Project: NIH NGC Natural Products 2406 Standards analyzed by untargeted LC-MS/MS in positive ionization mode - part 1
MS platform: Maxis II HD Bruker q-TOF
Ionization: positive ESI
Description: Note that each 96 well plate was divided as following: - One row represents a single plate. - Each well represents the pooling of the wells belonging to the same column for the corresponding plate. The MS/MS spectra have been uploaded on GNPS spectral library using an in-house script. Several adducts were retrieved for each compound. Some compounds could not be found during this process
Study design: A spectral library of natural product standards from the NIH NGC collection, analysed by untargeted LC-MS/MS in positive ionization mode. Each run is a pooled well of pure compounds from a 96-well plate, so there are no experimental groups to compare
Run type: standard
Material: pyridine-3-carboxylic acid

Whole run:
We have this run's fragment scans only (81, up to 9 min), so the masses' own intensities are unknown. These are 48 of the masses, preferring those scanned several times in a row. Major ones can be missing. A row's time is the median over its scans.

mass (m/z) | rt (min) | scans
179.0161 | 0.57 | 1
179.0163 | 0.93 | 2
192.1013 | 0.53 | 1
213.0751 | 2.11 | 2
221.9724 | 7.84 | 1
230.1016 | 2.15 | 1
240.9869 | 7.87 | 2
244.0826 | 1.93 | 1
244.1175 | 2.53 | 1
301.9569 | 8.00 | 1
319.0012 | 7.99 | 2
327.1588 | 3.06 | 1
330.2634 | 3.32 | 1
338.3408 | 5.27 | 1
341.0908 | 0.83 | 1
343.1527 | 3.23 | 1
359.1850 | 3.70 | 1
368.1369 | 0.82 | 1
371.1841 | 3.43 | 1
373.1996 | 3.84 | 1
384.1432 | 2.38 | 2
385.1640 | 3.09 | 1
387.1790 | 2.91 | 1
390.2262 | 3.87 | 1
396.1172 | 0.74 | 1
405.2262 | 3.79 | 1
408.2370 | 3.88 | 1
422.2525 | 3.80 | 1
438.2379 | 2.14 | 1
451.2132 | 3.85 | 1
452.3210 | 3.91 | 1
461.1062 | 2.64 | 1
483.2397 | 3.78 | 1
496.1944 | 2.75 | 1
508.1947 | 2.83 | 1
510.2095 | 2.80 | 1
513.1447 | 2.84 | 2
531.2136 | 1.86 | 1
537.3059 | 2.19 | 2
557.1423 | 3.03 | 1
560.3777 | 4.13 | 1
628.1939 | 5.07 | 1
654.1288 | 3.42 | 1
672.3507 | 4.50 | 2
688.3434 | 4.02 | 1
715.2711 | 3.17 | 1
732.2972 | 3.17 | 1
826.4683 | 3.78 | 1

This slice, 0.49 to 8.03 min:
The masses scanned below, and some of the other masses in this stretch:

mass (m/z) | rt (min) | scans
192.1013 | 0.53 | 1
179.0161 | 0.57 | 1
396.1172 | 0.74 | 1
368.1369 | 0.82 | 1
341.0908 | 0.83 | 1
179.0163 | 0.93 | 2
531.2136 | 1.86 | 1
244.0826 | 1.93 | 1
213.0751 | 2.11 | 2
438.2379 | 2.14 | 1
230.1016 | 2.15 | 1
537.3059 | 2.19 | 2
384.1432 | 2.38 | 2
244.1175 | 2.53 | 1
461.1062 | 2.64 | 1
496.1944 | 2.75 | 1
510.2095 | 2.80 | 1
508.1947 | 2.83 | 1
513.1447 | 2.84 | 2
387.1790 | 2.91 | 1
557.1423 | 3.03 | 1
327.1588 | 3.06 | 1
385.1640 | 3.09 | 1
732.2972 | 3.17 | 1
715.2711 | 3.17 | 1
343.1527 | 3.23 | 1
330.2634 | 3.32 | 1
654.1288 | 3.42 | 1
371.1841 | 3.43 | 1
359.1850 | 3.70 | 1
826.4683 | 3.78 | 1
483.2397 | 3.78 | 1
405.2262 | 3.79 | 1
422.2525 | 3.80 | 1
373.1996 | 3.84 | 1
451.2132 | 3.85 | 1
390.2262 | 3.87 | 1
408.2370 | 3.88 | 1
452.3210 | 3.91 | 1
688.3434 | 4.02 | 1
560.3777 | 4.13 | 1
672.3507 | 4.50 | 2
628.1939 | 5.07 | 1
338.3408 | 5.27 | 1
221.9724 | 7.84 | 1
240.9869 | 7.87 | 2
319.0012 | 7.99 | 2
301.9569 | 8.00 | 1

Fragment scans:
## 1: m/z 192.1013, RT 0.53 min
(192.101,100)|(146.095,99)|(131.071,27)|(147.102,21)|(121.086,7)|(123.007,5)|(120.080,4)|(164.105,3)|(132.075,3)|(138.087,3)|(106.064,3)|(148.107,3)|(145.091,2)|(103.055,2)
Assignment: Tentative composition C11H14NO2+.
Peak assignments: 146.095 = C10H12N+ (CH2O2 lost) | 192.101 = precursor

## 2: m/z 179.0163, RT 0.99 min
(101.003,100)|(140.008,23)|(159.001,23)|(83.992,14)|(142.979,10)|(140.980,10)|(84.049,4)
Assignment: Tentative composition C4H12NaO2S2+. This ion alone may not settle the call.
Peak assignments: 101.003 = C2H6NaOS+ (C2H6OS lost)

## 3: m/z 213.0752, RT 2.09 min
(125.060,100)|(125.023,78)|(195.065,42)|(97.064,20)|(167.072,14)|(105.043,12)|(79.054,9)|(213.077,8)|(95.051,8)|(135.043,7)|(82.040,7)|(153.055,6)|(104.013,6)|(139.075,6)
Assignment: Ion C10H13O5+, likely [M+H]+ of C10H12O5; structure open. Class: Pyrans.
Peak assignments: 79.054 = C6H7+ | 95.051 = C6H7O+ | 97.064 = C6H9O+ | 125.023 = C6H5O3+ (C4H8O2 lost) | 125.060 = C7H9O2+ (C3H4O3 lost) | 135.043 = C8H7O2+ (C2H6O3 lost) | 139.075 = C8H11O2+ (C2H2O3 lost) | 153.055 = C8H9O3+ (C2H4O2 lost) | 167.072 = C9H11O3+ (CH2O2 lost) | 195.065 = C10H11O4+ (H2O lost) | 213.077 = precursor
Candidates for C10H12O5 [M+H]+, with the chance of each: 3-(4-methoxy-6-oxopyran-2-yl)butanoic acid, COc1cc(C(C)CC(=O)O)oc(=O)c1 33% | 3-(4-hydroxy-6-oxopyran-2-yl)pentanoic acid, CCC(CC(=O)O)c1cc(O)cc(=O)o1 5% | 3-(5-methoxycarbonylfuran-2-yl)butanoic acid, COC(=O)c1ccc(C(C)CC(=O)O)o1 5% | other 57%

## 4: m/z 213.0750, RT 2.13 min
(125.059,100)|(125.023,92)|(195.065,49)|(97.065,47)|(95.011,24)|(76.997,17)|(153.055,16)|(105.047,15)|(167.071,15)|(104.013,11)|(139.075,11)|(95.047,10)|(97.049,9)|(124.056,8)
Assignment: Ion C10H13O5+, likely [M+H]+ of C10H12O5; structure open. Class: Pyrans.
Peak assignments: 97.065 = C6H9O+ | 125.023 = C6H5O3+ (C4H8O2 lost) | 125.059 = C7H9O2+ (C3H4O3 lost) | 139.075 = C8H11O2+ (C2H2O3 lost) | 153.055 = C8H9O3+ (C2H4O2 lost) | 167.071 = C9H11O3+ (CH2O2 lost) | 195.065 = C10H11O4+ (H2O lost)
Candidates for C10H12O5 [M+H]+, with the chance of each: 3-(4-methoxy-6-oxopyran-2-yl)butanoic acid, COc1cc(C(C)CC(=O)O)oc(=O)c1 32% | 3-(4-hydroxy-6-oxopyran-2-yl)pentanoic acid, CCC(CC(=O)O)c1cc(O)cc(=O)o1 5% | 3-(5-methoxycarbonylfuran-2-yl)butanoic acid, COC(=O)c1ccc(C(C)CC(=O)O)o1 5% | other 58%

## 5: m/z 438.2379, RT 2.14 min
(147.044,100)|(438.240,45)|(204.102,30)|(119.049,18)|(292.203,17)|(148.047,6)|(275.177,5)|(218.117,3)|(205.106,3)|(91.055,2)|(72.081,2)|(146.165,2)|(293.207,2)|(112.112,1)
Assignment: Likely Dicoumaroyl Spermidine, O=C(C=Cc1ccc(O)cc1)NCCCCNCCCNC(=O)C=Cc1ccc(O)cc1 (C25H31N3O4, [M+H]+). Class: Benzene and substituted derivatives.
Peak assignments: 119.049 = C8H7O+ | 147.044 = C9H7O2+ coumaroyl acylium | 204.102 = C12H14NO2+ | 438.240 = precursor
Candidates for C25H31N3O4 [M+H]+, with the chance of each: Dicoumaroyl Spermidine, O=C(C=Cc1ccc(O)cc1)NCCCCNCCCNC(=O)C=Cc1ccc(O)cc1 73% | O=C1CC(c2ccc(O)cc2)NCCCN(C(=O)C=Cc2ccc(O)cc2)CCCCN1 7% | other 20%

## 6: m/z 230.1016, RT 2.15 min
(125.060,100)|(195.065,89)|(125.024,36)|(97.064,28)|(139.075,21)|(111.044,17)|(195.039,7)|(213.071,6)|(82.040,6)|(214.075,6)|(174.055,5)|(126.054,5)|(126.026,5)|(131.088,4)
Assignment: Comes out with scan 3, and together they fit one molecule, C10H12O5, as [M+H]+ there and [M+NH4]+ here. Likely 3-(4-methoxy-6-oxopyran-2-yl)butanoic acid, COc1cc(C(C)CC(=O)O)oc(=O)c1 (C10H12O5, [M+NH4]+). Class: Pyrans.
Peak assignments: 97.064 = C6H9O+ | 111.044 = C6H7O2+ | 125.024 = C6H5O3+ | 125.060 = C7H9O2+ | 139.075 = C8H11O2+ (C2H5NO3 lost) | 195.065 = C10H11O4+ (H2O + NH3 lost)
Candidates for C10H12O5 [M+NH4]+, with the chance of each: 3-(4-methoxy-6-oxopyran-2-yl)butanoic acid, COc1cc(C(C)CC(=O)O)oc(=O)c1 81% | 3-(4-hydroxy-6-oxopyran-2-yl)pentanoic acid, CCC(CC(=O)O)c1cc(O)cc(=O)o1 9% | other 10%

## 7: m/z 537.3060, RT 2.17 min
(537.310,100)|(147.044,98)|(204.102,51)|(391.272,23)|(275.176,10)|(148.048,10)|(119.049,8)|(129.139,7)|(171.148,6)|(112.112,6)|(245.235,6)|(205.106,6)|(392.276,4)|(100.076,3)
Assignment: Ion C30H41N4O5+, likely [M+H]+ of C30H40N4O5; structure open.
Peak assignments: 112.112 = C7H14N+ | 119.049 = C8H7O+ | 129.139 = C7H17N2+ | 147.044 = C9H7O2+ | 171.148 = C9H19N2O+ | 204.102 = C12H14NO2+ | 245.235 = C12H29N4O+ | 275.176 = C16H23N2O2+ | 537.310 = precursor

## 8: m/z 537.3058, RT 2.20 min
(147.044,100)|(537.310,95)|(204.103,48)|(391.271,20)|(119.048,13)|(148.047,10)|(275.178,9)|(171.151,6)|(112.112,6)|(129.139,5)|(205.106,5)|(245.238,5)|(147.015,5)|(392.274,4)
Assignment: Ion C30H41N4O5+, likely [M+H]+ of C30H40N4O5; structure open.
Peak assignments: 112.112 = C7H14N+ | 119.048 = C8H7O+ | 129.139 = C7H17N2+ | 147.044 = C9H7O2+ | 171.151 = C9H19N2O+ | 204.103 = C12H14NO2+ | 537.310 = precursor

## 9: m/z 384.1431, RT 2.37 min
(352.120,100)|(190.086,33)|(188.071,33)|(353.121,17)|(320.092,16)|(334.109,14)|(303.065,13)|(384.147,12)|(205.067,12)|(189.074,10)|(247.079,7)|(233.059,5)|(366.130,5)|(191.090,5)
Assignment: Tentatively Rhoeadine, COC1OC2c3cc4c(cc3CCN(C)C2c2ccc3c(c21)OCO3)OCO4 (C21H21NO6, [M+H]+). Class: Amaryllidaceae alkaloids.
Peak assignments: 188.071 = C11H10NO2+ | 190.086 = C11H12NO2+ | 205.067 = C15H9O+ | 233.059 = C16H9O2+ | 303.065 = C19H11O4+ | 320.092 = C19H14NO4+ | 334.109 = C20H16NO4+ | 352.120 = C20H18NO5+ (CH4O lost) | 366.130 = C21H20NO5+ (H2O lost) | 384.147 = precursor
Candidates for C21H21NO6 [M+H]+, with the chance of each: Rhoeadine, COC1OC2c3cc4c(cc3CCN(C)C2c2ccc3c(c21)OCO3)OCO4 61% | COC1OC(C2c3cc4c(cc3CCN2C)OCO4)c2ccc3c(c21)OCO3 19% | other 20%

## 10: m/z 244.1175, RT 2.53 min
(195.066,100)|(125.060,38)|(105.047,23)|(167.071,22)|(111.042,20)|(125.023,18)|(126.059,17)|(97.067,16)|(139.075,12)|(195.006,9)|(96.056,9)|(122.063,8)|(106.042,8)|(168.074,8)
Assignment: Ion formula C11H18NO5+; adduct and structure open.
Peak assignments: 125.023 = C6H5O3+ | 125.060 = C7H9O2+ | 139.075 = C8H11O2+ | 167.071 = C9H11O3+ (C2H7NO2 lost) | 195.066 = C10H11O4+

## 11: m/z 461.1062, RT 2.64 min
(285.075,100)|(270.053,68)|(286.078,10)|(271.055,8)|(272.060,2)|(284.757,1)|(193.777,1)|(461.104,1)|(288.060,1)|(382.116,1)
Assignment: Ion C22H21O11+, likely [M+H]+ of C22H20O11; structure open.
Peak assignments: 285.075 = C16H13O5+ | 461.104 = precursor

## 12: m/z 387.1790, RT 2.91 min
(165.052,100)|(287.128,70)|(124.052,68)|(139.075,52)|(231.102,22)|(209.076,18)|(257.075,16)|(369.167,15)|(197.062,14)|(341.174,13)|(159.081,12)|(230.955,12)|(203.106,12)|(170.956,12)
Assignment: Ion C22H27O6+, likely [M+H]+ of C22H26O6; structure open. This scan alone may not settle the call.
Peak assignments: 139.075 = C8H11O2+ | 159.081 = C11H11O+ | 197.062 = C13H9O2+ | 203.106 = C13H15O2+ | 231.102 = C14H15O3+ | 287.128 = C17H19O4+ | 341.174 = C21H25O4+ (CH2O2 lost) | 369.167 = C22H25O5+ (H2O lost)
Candidates for C22H26O6 [M+H]+, with the chance of each: COc1cc(OC)c2c(c1CC(O)C(C)(C)O)OC(c1ccccc1)CC2=O 35% | other 65%

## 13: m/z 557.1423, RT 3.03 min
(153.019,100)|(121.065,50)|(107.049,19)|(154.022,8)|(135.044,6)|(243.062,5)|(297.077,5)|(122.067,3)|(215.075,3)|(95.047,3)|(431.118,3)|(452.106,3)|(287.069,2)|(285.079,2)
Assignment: Likely Sikokianin C, COc1ccc(C2Oc3cc(O)cc(O)c3C(=O)C2C2C(=O)c3c(O)cc(O)cc3OC2c2ccc(O)cc2)cc1 (C31H24O10, [M+H]+).
Peak assignments: 107.049 = C7H7O+ | 121.065 = C8H9O+ | 135.044 = C8H7O2+ | 153.019 = C7H5O4+ | 297.077 = C17H13O5+
Candidates for C31H24O10 [M+H]+, with the chance of each: Sikokianin C, COc1ccc(C2Oc3cc(O)cc(O)c3C(=O)C2C2C(=O)c3c(O)cc(O)cc3OC2c2ccc(O)cc2)cc1 78% | other 22%

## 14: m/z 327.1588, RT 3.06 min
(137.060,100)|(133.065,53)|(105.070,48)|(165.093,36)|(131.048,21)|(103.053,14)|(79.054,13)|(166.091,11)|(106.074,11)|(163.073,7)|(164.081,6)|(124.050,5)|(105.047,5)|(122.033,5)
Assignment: Ion formula C20H23O4+; adduct and structure open.
Peak assignments: 79.054 = C6H7+ | 103.053 = C8H7+ | 105.070 = C8H9+ | 131.048 = C9H7O+ | 133.065 = C9H9O+ | 137.060 = C8H9O2+

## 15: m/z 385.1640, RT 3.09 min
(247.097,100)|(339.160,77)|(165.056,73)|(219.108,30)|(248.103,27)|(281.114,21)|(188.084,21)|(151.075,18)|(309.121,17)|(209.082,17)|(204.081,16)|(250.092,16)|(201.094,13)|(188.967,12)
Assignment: Tentative composition C22H25O6+.
Peak assignments: 151.075 = C9H11O2+ | 165.056 = C9H9O3+ | 209.082 = C11H13O4+ | 247.097 = C14H15O4+ | 281.114 = C18H17O3+ | 339.160 = C21H23O4+ (CH2O2 lost)

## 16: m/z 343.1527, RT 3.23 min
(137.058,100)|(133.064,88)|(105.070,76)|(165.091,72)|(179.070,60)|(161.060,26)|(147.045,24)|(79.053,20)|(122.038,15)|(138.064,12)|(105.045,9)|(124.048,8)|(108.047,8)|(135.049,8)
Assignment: Ion C20H23O5+, likely [M+H]+ of C20H22O5; structure open.
Peak assignments: 79.053 = C6H7+ | 105.070 = C8H9+ | 133.064 = C9H9O+ | 137.058 = C8H9O2+ | 147.045 = C9H7O2+ | 161.060 = C10H9O2+ | 165.091 = C10H13O2+ | 179.070 = C10H11O3+
Candidates for C20H22O5 [M+H]+, with the chance of each: C=CCC1(C(C)Cc2ccc(O)c(OC)c2)C=C2OCOC2=CC1=O 5% | C=CCc1ccc(OC23CC(CC=C)C(=O)C=C2OCO3)c(OC)c1 4% | COc1cc(CC(C)C(C)C(=O)c2ccc3c(c2)OCO3)ccc1O 3% | other 88%

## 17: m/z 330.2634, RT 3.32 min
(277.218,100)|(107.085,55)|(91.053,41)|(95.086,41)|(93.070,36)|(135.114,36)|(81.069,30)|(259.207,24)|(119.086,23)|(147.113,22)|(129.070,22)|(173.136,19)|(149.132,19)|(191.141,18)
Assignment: Ion C18H36NO4+, likely [M+NH4]+ of C18H32O4; structure open. Class: Fatty Acyls.
Peak assignments: 81.069 = C6H9+ | 91.053 = C7H7+ | 93.070 = C7H9+ | 95.086 = C7H11+ | 107.085 = C8H11+ | 119.086 = C9H11+ | 129.070 = C10H9+ | 149.132 = C11H17+ | 259.207 = C18H27O+ | 277.218 = C18H29O2+ (2 H2O + NH3 lost)

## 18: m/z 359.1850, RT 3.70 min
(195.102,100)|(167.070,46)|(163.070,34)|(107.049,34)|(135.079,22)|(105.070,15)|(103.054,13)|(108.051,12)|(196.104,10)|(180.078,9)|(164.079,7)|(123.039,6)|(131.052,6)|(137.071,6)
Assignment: Ion C21H27O5+, likely [M+H]+ of C21H26O5; structure open.
Peak assignments: 103.054 = C8H7+ | 105.070 = C8H9+ | 107.049 = C7H7O+ | 135.079 = C9H11O+ | 167.070 = C9H11O3+ | 195.102 = C11H15O3+

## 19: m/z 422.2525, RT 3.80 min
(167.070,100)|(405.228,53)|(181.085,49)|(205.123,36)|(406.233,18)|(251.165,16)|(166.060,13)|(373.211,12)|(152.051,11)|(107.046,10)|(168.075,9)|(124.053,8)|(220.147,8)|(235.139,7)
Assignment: Tentative composition C23H36NO6+.
Peak assignments: 152.051 = C11H6N+ | 167.070 = C9H11O3+ | 181.085 = C10H13O3+ | 205.123 = C13H17O2+ | 251.165 = C15H23O3+ | 405.228 = C23H33O6+ (NH3 lost)

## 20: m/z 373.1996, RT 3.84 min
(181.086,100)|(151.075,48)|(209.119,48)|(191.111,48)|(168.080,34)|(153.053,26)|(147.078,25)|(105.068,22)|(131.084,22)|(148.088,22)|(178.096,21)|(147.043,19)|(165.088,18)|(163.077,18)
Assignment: Ion C22H29O5+, likely [M+H]+ of C22H28O5; structure open.
Peak assignments: 105.068 = C8H9+ | 131.084 = C10H11+ | 147.043 = C9H7O2+ | 151.075 = C9H11O2+ | 153.053 = C8H9O3+ | 163.077 = C10H11O2+ | 181.086 = C10H13O3+ | 209.119 = C12H17O3+
Candidates for C22H28O5 [M+H]+, with the chance of each: C=CCc1ccc(OC(C)Cc2cc(OC)c(OC)c(OC)c2)c(OC)c1 16% | other 84%

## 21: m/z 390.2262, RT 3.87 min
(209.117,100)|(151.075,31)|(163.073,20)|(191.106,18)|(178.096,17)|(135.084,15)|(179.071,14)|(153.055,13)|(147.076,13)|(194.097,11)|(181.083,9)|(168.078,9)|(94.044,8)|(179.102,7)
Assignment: Comes out with scan 20, and the two masses fit one molecule, C22H28O5, as [M+H]+ there and [M+NH4]+ here. Tentatively C=CCc1ccc(OC(C)Cc2cc(OC)c(OC)c(OC)c2)c(OC)c1 or a related isomer (C22H28O5, [M+NH4]+).
Peak assignments: 151.075 = C9H11O2+ | 153.055 = C8H9O3+ | 163.073 = C10H11O2+ | 179.071 = C10H11O3+ | 191.106 = C12H15O2+ | 194.097 = C14H12N+ | 209.117 = C12H17O3+
Candidates for C22H28O5 [M+NH4]+, with the chance of each: C=CCc1ccc(OC(C)Cc2cc(OC)c(OC)c(OC)c2)c(OC)c1 37% | CC=Cc1ccc(OC(C)Cc2cc(OC)c(OC)c(OC)c2)c(OC)c1 (in silico) 6% | other 57%

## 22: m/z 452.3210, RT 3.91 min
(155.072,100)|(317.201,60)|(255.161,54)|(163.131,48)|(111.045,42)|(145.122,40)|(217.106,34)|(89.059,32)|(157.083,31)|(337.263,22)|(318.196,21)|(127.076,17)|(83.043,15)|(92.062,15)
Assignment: Tentative composition C22H46NO8+. This scan alone may not settle the call.
Peak assignments: 89.059 = C4H9O2+ | 111.045 = C6H7O2+ | 127.076 = C7H11O2+ | 145.122 = C8H17O2+ | 217.106 = C10H17O5+

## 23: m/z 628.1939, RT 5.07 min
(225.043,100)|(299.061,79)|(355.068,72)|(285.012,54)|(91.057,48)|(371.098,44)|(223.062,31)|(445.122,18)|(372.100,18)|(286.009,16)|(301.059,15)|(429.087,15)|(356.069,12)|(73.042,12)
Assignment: Reads as siloxane background ion.

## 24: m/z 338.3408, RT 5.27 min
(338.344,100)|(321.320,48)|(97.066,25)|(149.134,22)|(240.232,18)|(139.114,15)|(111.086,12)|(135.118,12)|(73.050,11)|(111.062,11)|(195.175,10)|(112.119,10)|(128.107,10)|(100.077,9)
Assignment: Tentative composition C22H44NO+.
Peak assignments: 97.066 = C6H9O+ | 100.077 = C5H10NO+ | 128.107 = C7H14NO+ | 135.118 = C10H15+ | 149.134 = C11H17+ | 195.175 = C13H23O+ | 240.232 = C15H30NO+ (C7H14 lost) | 338.344 = precursor

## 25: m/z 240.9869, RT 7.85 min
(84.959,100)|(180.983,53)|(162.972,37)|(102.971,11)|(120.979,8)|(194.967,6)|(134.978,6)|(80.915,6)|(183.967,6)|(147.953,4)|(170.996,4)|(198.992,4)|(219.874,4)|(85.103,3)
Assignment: Reads as inorganic or metal-containing ion.

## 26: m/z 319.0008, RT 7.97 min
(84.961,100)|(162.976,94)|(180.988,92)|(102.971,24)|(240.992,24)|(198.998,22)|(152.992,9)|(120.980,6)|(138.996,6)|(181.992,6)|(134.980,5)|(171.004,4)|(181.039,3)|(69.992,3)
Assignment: Reads as inorganic or metal-containing ion.

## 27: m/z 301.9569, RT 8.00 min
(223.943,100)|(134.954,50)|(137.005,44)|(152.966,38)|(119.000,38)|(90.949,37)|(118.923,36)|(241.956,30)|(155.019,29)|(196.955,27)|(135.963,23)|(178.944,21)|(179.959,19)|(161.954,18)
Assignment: Reads as inorganic or metal-containing ion. This scan alone may not settle the call.

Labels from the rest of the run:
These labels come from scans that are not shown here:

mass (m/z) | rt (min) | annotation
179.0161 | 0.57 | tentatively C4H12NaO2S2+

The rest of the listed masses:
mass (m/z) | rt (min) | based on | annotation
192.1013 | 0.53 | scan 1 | tentatively C11H14NO2+
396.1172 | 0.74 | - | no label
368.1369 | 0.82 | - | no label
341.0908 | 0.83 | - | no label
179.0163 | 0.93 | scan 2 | tentatively C4H12NaO2S2+
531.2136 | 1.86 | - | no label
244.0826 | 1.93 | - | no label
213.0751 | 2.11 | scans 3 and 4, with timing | probably [M+H]+ of the molecule that gives 230.1016 (likely 3-(4-methoxy-6-oxopyran-2-yl)butanoic acid)
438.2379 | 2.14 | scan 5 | likely Dicoumaroyl Spermidine, C25H31N3O4 [M+H]+
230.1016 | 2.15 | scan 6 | likely 3-(4-methoxy-6-oxopyran-2-yl)butanoic acid, C10H12O5 [M+NH4]+
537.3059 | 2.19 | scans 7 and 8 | probably C30H40N4O5 [M+H]+
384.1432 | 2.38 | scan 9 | tentatively Rhoeadine, C21H21NO6 [M+H]+
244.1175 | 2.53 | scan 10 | C11H18NO5+
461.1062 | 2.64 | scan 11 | probably C22H20O11 [M+H]+
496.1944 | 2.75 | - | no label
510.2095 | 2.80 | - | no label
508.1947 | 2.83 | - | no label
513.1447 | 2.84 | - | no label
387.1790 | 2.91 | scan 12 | probably C22H26O6 [M+H]+
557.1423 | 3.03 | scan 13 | likely Sikokianin C, C31H24O10 [M+H]+
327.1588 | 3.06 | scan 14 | C20H23O4+
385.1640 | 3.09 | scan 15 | tentatively C22H25O6+
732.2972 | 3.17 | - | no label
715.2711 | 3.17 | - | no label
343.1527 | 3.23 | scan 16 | probably C20H22O5 [M+H]+
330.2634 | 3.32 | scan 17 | probably C18H32O4 [M+NH4]+
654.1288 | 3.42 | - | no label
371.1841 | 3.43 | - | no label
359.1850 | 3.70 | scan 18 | probably C21H26O5 [M+H]+
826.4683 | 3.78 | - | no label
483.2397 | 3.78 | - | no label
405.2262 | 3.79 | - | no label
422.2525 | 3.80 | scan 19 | tentatively C23H36NO6+
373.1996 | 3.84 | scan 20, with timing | probably [M+H]+ of the molecule that gives 390.2262 (tentatively C=CCc1ccc(OC(C)Cc2cc(OC)c(OC)c(OC)c2)c(OC)c1 or an isomer)
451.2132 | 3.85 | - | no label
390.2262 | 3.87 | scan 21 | tentatively C=CCc1ccc(OC(C)Cc2cc(OC)c(OC)c(OC)c2)c(OC)c1 or an isomer, C22H28O5 [M+NH4]+
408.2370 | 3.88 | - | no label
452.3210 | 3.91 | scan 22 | tentatively C22H46NO8+
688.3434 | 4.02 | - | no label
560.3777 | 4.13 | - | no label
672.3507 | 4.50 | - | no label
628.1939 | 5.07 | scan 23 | probably a siloxane background ion
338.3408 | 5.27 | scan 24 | tentatively C22H44NO+
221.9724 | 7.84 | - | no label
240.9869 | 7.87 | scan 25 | probably an inorganic or metal-containing ion
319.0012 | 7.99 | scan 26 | probably an inorganic or metal-containing ion
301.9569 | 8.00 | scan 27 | probably an inorganic or metal-containing ion

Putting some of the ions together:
- At 2.15 min, 2 masses probably come from one molecule, likely 3-(4-methoxy-6-oxopyran-2-yl)butanoic acid (C10H12O5): 230.1016 [M+NH4]+ and 213.0751 [M+H]+.
- At 3.87 min, 2 masses probably come from one molecule, tentatively C=CCc1ccc(OC(C)Cc2cc(OC)c(OC)c(OC)c2)c(OC)c1 or an isomer (C22H28O5): 390.2262 [M+NH4]+ and 373.1996 [M+H]+.